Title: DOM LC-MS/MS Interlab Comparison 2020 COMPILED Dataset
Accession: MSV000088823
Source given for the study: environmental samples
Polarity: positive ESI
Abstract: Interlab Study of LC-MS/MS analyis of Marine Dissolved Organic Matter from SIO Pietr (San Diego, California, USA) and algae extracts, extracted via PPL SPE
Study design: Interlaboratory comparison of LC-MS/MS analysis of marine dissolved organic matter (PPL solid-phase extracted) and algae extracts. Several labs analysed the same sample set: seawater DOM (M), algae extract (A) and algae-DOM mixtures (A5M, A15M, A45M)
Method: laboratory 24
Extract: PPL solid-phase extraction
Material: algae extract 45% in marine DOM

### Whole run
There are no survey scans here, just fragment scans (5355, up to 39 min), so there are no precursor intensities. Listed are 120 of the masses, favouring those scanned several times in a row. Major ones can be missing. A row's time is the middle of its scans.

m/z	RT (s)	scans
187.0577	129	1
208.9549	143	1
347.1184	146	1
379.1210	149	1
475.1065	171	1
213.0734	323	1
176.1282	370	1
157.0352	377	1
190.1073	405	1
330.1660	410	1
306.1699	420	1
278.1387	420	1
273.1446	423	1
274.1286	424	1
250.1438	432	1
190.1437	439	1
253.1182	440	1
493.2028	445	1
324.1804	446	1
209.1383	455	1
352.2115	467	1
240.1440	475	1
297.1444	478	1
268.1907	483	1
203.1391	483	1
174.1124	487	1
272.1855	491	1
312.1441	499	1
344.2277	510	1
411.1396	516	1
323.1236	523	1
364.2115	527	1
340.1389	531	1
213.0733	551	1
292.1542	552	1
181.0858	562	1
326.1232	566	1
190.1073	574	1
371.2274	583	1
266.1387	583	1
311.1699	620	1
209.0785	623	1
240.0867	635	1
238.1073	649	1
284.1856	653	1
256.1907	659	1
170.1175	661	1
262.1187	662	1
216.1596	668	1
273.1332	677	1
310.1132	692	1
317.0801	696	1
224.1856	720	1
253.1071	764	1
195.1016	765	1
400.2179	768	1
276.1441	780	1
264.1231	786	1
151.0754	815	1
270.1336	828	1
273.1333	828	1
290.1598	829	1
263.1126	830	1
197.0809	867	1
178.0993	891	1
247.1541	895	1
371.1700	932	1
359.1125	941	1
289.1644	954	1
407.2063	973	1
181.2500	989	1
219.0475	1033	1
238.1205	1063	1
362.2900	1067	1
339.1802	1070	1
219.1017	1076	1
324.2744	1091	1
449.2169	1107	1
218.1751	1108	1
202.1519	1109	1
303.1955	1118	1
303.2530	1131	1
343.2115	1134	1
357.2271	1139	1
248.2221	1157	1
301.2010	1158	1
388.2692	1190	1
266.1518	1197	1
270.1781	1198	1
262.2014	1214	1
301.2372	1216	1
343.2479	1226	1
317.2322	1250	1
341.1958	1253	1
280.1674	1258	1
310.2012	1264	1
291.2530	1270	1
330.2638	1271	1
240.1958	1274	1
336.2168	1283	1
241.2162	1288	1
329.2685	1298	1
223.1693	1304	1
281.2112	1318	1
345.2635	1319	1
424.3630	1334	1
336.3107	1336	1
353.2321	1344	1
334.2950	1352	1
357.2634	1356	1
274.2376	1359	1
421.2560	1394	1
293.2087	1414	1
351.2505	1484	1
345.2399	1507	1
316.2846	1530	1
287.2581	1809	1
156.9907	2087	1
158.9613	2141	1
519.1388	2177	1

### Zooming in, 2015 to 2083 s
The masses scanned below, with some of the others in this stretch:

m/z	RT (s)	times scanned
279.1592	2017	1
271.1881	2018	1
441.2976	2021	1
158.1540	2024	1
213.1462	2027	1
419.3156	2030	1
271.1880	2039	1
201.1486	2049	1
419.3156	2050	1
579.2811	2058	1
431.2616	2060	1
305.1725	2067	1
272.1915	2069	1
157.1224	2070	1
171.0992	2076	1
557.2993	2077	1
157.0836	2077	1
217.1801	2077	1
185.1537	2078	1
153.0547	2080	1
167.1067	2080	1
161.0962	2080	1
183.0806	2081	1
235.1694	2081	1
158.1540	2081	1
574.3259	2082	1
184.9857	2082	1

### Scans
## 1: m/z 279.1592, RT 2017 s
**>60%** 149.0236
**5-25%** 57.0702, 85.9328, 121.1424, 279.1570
Likely formula C16H22O4 ([M+H]+, ion C16H23O4+). Class: Benzene and substituted derivatives.
Peak formulas, by exact mass: 57.0702: C4H9+; 149.0236: C8H5O3+ loss of C8H18O; 279.1570: C16H23O4+ (precursor)
Structure candidates for C16H22O4 [M+H]+, most likely first: 0.26 Dibutyl phthalate, CCCCOC(=O)c1ccccc1C(=O)OCCCC; 0.15 Diisobutyl phthalate, CC(C)COC(=O)c1ccccc1C(=O)OCC(C)C; 0.05 MEHP, CCCCC(CC)COC(=O)c1ccccc1C(=O)O; 0.04 Octyl hydrogen phthalate, CCCCCCCCOC(=O)c1ccccc1C(=O)O; 0.50 other

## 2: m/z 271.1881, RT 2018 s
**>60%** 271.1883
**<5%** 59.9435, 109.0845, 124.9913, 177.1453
The ion is C13H28NaO4+. Another ion of the same compound would help confirm this.

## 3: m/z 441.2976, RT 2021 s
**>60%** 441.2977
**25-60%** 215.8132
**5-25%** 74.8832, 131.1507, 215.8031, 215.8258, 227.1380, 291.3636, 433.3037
The ion is C26H42NaO4+. Another ion of the same compound would help confirm this.

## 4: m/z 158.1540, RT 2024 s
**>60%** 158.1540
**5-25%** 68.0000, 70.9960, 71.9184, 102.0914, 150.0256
Likely formula C9H19NO ([M+H]+, ion C9H20NO+).

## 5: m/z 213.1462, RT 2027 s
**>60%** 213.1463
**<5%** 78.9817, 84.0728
The ion is C10H22NaO3+. Another ion of the same compound would help confirm this.

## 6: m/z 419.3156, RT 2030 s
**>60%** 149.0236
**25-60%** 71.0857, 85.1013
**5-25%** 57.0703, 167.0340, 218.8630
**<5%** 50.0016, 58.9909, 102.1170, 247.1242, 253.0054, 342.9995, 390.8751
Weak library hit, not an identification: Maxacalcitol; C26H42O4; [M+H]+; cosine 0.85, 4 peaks. Formula candidates: C26H43O4+, score 0.85. If right, neutral C26H42O4, [M+H]+. Assuming C26H43O4+: fragment formulas: 167.0340 C8H7O4+, 149.0236 C8H5O3+, 85.1013 C6H13+, 71.0857 C5H11+, 57.0703 C4H9+.

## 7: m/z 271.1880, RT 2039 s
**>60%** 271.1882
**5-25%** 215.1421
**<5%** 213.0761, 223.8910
The ion is C13H28NaO4+. Another ion of the same compound would help confirm this.

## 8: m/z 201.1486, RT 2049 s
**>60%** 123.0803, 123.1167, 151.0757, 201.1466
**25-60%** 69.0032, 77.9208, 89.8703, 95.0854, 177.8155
Tentative composition C11H21O3+.

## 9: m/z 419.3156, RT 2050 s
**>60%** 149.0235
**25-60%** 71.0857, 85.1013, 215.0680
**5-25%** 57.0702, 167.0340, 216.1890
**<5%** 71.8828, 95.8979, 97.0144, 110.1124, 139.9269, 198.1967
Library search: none. Formula: undetermined. Fragments with one fitting formula: 85.1013 C6H13+, 71.0857 C5H11+, 57.0702 C4H9+.

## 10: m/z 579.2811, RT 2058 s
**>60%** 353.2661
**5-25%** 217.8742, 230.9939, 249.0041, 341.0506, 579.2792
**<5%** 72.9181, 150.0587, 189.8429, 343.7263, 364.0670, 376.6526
Probably SQMG 16:0, C25H48O11S, as [M+Na]+.
Peak formulas, by exact mass: 230.9939: C6H8NaO6S+; 341.0506: C9H18NaO10S+; 353.2661: C19H38NaO4+; 579.2792: C25H48NaO11S+ (precursor)

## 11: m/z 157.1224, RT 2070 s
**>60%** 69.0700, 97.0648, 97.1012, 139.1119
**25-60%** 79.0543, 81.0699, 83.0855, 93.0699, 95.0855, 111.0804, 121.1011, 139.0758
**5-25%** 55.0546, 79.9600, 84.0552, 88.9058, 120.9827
Likely formula C9H16O2 ([M+H]+, ion C9H17O2+). Class: Lactones.
Peak formulas, by exact mass: 55.0546: C4H7+ loss of C5H10O2; 69.0700: C5H9+ loss of C4H8O2; 79.0543: C6H7+; 81.0699: C6H9+ loss of C3H8O2; 83.0855: C6H11+ loss of C3H6O2; 93.0699: C7H9+; 95.0855: C7H11+ loss of C2H6O2; 97.0648: C6H9O+ loss of C3H8O; 97.1012: C7H13+ loss of C2H4O2; 111.0804: C7H11O+ loss of C2H6O; 121.1011: C9H13+ loss of 2 H2O; 139.1119: C9H15O+ loss of H2O
Structure candidates for C9H16O2 [M+H]+, most likely first: 0.25 Hept-trans-2-en-1-yl acetate, CCCCC=CCOC(C)=O; 0.08 Allyl hexanoate, C=CCOC(=O)CCCCC; 0.05 hex-2-en-1-yl propanoate, CCCC=CCOC(=O)CC; 0.04 Delta-nonalactone, CCCCC1CCCC(=O)O1; 0.58 other

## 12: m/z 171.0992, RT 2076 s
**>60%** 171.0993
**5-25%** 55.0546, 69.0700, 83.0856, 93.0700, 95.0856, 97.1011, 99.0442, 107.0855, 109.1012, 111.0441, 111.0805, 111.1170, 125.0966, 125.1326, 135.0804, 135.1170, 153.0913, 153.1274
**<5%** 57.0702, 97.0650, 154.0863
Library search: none. Formula: undetermined. Fragments with one fitting formula: 111.0441 C6H7O2+, 99.0442 C5H7O2+, 97.0650 C6H9O+, 57.0702 C4H9+.

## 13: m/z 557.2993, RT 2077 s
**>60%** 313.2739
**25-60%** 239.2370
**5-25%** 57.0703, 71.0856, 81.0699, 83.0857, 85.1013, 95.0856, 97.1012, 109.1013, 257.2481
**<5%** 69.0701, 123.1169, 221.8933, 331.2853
Probably SQMG 16:0, C25H48O11S, as [M+H]+.
Peak formulas, by exact mass: 57.0703: C4H9+; 71.0856: C5H11+; 81.0699: C6H9+; 83.0857: C6H11+; 85.1013: C6H13+; 95.0856: C7H11+; 97.1012: C7H13+; 109.1013: C8H13+; 123.1169: C9H15+; 239.2370: C16H31O+; 257.2481: C16H33O2+; 313.2739: C19H37O3+; 331.2853: C19H39O4+

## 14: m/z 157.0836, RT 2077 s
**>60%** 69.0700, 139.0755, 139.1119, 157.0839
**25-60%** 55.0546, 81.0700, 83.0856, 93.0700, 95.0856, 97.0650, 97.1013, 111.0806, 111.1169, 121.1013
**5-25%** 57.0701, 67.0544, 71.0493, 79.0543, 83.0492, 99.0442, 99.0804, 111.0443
Likely formula C6H14O3 ([M+Na]+, ion C6H14NaO3+).

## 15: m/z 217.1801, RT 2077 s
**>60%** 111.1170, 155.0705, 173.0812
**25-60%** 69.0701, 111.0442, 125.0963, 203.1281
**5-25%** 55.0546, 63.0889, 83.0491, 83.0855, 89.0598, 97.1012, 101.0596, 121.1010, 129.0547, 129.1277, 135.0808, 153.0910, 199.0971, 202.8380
Likely formula C12H24O3 ([M+H]+, ion C12H25O3+).

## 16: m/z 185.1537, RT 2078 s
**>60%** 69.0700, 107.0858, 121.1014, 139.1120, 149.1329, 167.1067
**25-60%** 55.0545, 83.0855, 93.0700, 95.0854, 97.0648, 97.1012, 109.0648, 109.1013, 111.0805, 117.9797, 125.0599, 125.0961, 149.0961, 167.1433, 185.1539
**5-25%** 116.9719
The ion is C11H21O2+.
Peak formulas, by exact mass: 55.0545: C4H7+ loss of C7H14O2; 69.0700: C5H9+ loss of C6H12O2; 83.0855: C6H11+ loss of C5H10O2; 93.0700: C7H9+; 95.0854: C7H11+ loss of C4H10O2; 97.0648: C6H9O+ loss of C5H12O; 97.1012: C7H13+ loss of C4H8O2; 107.0858: C8H11+; 109.1013: C8H13+ loss of C3H8O2; 111.0805: C7H11O+ loss of C4H10O; 121.1014: C9H13+; 125.0961: C8H13O+ loss of C3H8O; 139.1120: C9H15O+ loss of C2H6O; 149.1329: C11H17+ loss of 2 H2O; 167.1433: C11H19O+ loss of H2O; 185.1539: C11H21O2+ (precursor)

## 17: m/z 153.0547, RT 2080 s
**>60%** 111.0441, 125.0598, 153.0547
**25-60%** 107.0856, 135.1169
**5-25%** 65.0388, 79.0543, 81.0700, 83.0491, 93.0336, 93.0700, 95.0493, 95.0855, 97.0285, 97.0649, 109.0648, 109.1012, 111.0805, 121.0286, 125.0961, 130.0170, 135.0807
Likely formula C8H8O3 ([M+H]+, ion C8H9O3+).
Peak formulas, by exact mass: 65.0388: C5H5+ loss of C3H4O3; 79.0543: C6H7+ loss of C2H2O3; 81.0700: C6H9+ loss of C2O3; 83.0491: C5H7O+ loss of C3H2O2; 93.0336: C6H5O+ loss of C2H4O2; 95.0493: C6H7O+ loss of C2H2O2; 97.0285: C5H5O2+ loss of C3H4O; 97.0649: C6H9O+ loss of C2O2; 109.0648: C7H9O+ loss of CO2; 111.0441: C6H7O2+ loss of C2H2O; 121.0286: C7H5O2+ loss of CH4O; 125.0598: C7H9O2+ loss of CO; 153.0547: C8H9O3+ (precursor)

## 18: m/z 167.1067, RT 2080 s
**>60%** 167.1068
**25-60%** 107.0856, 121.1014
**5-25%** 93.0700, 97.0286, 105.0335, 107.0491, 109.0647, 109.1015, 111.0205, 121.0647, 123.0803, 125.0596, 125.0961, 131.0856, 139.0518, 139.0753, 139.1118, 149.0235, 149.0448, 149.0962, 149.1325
The ion is C10H15O2+. Possibly formed in the source.
Peak formulas, by exact mass: 93.0700: C7H9+ loss of C3H6O2; 97.0286: C5H5O2+ loss of C5H10; 105.0335: C7H5O+; 107.0491: C7H7O+ loss of C3H8O; 107.0856: C8H11+ loss of C2H4O2; 109.0647: C7H9O+ loss of C3H6O; 109.1015: C8H13+ loss of C2H2O2; 121.0647: C8H9O+ loss of C2H6O; 121.1014: C9H13+ loss of CH2O2; 123.0803: C8H11O+ loss of C2H4O; 125.0596: C7H9O2+ loss of C3H6; 125.0961: C8H13O+ loss of C2H2O; 131.0856: C10H11+ loss of 2 H2O; 139.0753: C8H11O2+ loss of C2H4; 139.1118: C9H15O+ loss of CO; 149.0962: C10H13O+ loss of H2O; 167.1068: C10H15O2+ (precursor)

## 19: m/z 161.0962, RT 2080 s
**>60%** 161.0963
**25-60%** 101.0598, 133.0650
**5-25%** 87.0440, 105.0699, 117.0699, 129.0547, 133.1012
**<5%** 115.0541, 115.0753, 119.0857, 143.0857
The ion is C11H13O+.

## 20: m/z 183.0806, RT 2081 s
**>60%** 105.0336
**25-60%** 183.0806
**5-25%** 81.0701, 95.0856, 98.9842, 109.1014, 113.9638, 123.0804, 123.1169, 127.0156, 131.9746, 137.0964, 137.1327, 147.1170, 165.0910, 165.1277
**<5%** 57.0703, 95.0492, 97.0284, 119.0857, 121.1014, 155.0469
Tentatively Benzophenone, O=C(c1ccccc1)c1ccccc1 or a related isomer (C13H10O, [M+H]+).
Peak formulas, by exact mass: 95.0492: C6H7O+ loss of C7H4; 105.0336: C7H5O+ loss of C6H6; 183.0806: C13H11O+ (precursor)
Structure candidates for C13H10O [M+H]+, most likely first: 0.36 Benzophenone, O=C(c1ccccc1)c1ccccc1; 0.64 other

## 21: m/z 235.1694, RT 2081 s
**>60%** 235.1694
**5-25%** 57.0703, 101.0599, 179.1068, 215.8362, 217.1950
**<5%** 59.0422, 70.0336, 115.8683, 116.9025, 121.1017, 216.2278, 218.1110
The ion is C15H23O2+. This scan alone may not settle the call.

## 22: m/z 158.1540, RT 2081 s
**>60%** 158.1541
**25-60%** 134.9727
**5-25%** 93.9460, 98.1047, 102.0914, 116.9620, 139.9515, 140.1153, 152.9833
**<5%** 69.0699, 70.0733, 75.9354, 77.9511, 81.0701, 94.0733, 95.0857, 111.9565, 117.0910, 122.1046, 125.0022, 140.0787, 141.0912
The ion is C9H20NO+. This scan alone may not settle the call.

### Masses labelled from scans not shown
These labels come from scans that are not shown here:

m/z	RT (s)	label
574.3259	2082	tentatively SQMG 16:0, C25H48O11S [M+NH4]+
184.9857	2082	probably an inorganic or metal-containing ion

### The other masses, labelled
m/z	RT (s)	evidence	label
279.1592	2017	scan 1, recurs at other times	probably C16H22O4 [M+H]+ (perhaps background, or a peak's tail)
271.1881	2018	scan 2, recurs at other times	probably C13H28NaO4+ (perhaps background, or a peak's tail)
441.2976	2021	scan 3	probably C26H42NaO4+
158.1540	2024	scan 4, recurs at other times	probably C9H19NO [M+H]+ (perhaps background, or a peak's tail)
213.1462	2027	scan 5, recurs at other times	probably C10H22NaO3+ (perhaps background, or a peak's tail)
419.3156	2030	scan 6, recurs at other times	not assigned (perhaps background, or a peak's tail)
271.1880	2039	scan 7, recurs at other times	probably C13H28NaO4+ (perhaps background, or a peak's tail)
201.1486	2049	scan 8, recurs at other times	tentatively C11H21O3+ (perhaps background, or a peak's tail)
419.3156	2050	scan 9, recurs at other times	not assigned (perhaps background, or a peak's tail)
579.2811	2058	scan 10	likely SQMG 16:0, C25H48O11S [M+Na]+
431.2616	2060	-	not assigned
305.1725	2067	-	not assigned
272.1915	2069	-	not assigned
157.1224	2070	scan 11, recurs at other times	probably C9H16O2 [M+H]+ (perhaps background, or a peak's tail)
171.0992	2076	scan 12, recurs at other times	not assigned (perhaps background, or a peak's tail)
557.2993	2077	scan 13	likely SQMG 16:0, C25H48O11S [M+H]+
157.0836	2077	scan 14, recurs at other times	probably C6H14O3 [M+Na]+ (perhaps background, or a peak's tail)
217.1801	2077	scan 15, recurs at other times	probably C12H24O3 [M+H]+ (perhaps background, or a peak's tail)
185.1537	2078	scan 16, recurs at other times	C11H21O2+ (perhaps background, or a peak's tail)
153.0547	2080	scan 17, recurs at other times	probably C8H8O3 [M+H]+ (perhaps background, or a peak's tail)
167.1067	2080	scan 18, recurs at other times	C10H15O2+ (perhaps background, or a peak's tail)
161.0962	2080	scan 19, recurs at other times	probably C11H13O+ (perhaps background, or a peak's tail)
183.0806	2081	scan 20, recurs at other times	tentatively Benzophenone or an isomer, C13H10O [M+H]+, usually a lab contaminant (perhaps background, or a peak's tail)
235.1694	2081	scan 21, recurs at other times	probably C15H23O2+ (perhaps background, or a peak's tail)
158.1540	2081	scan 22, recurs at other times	probably C9H20NO+ (perhaps background, or a peak's tail)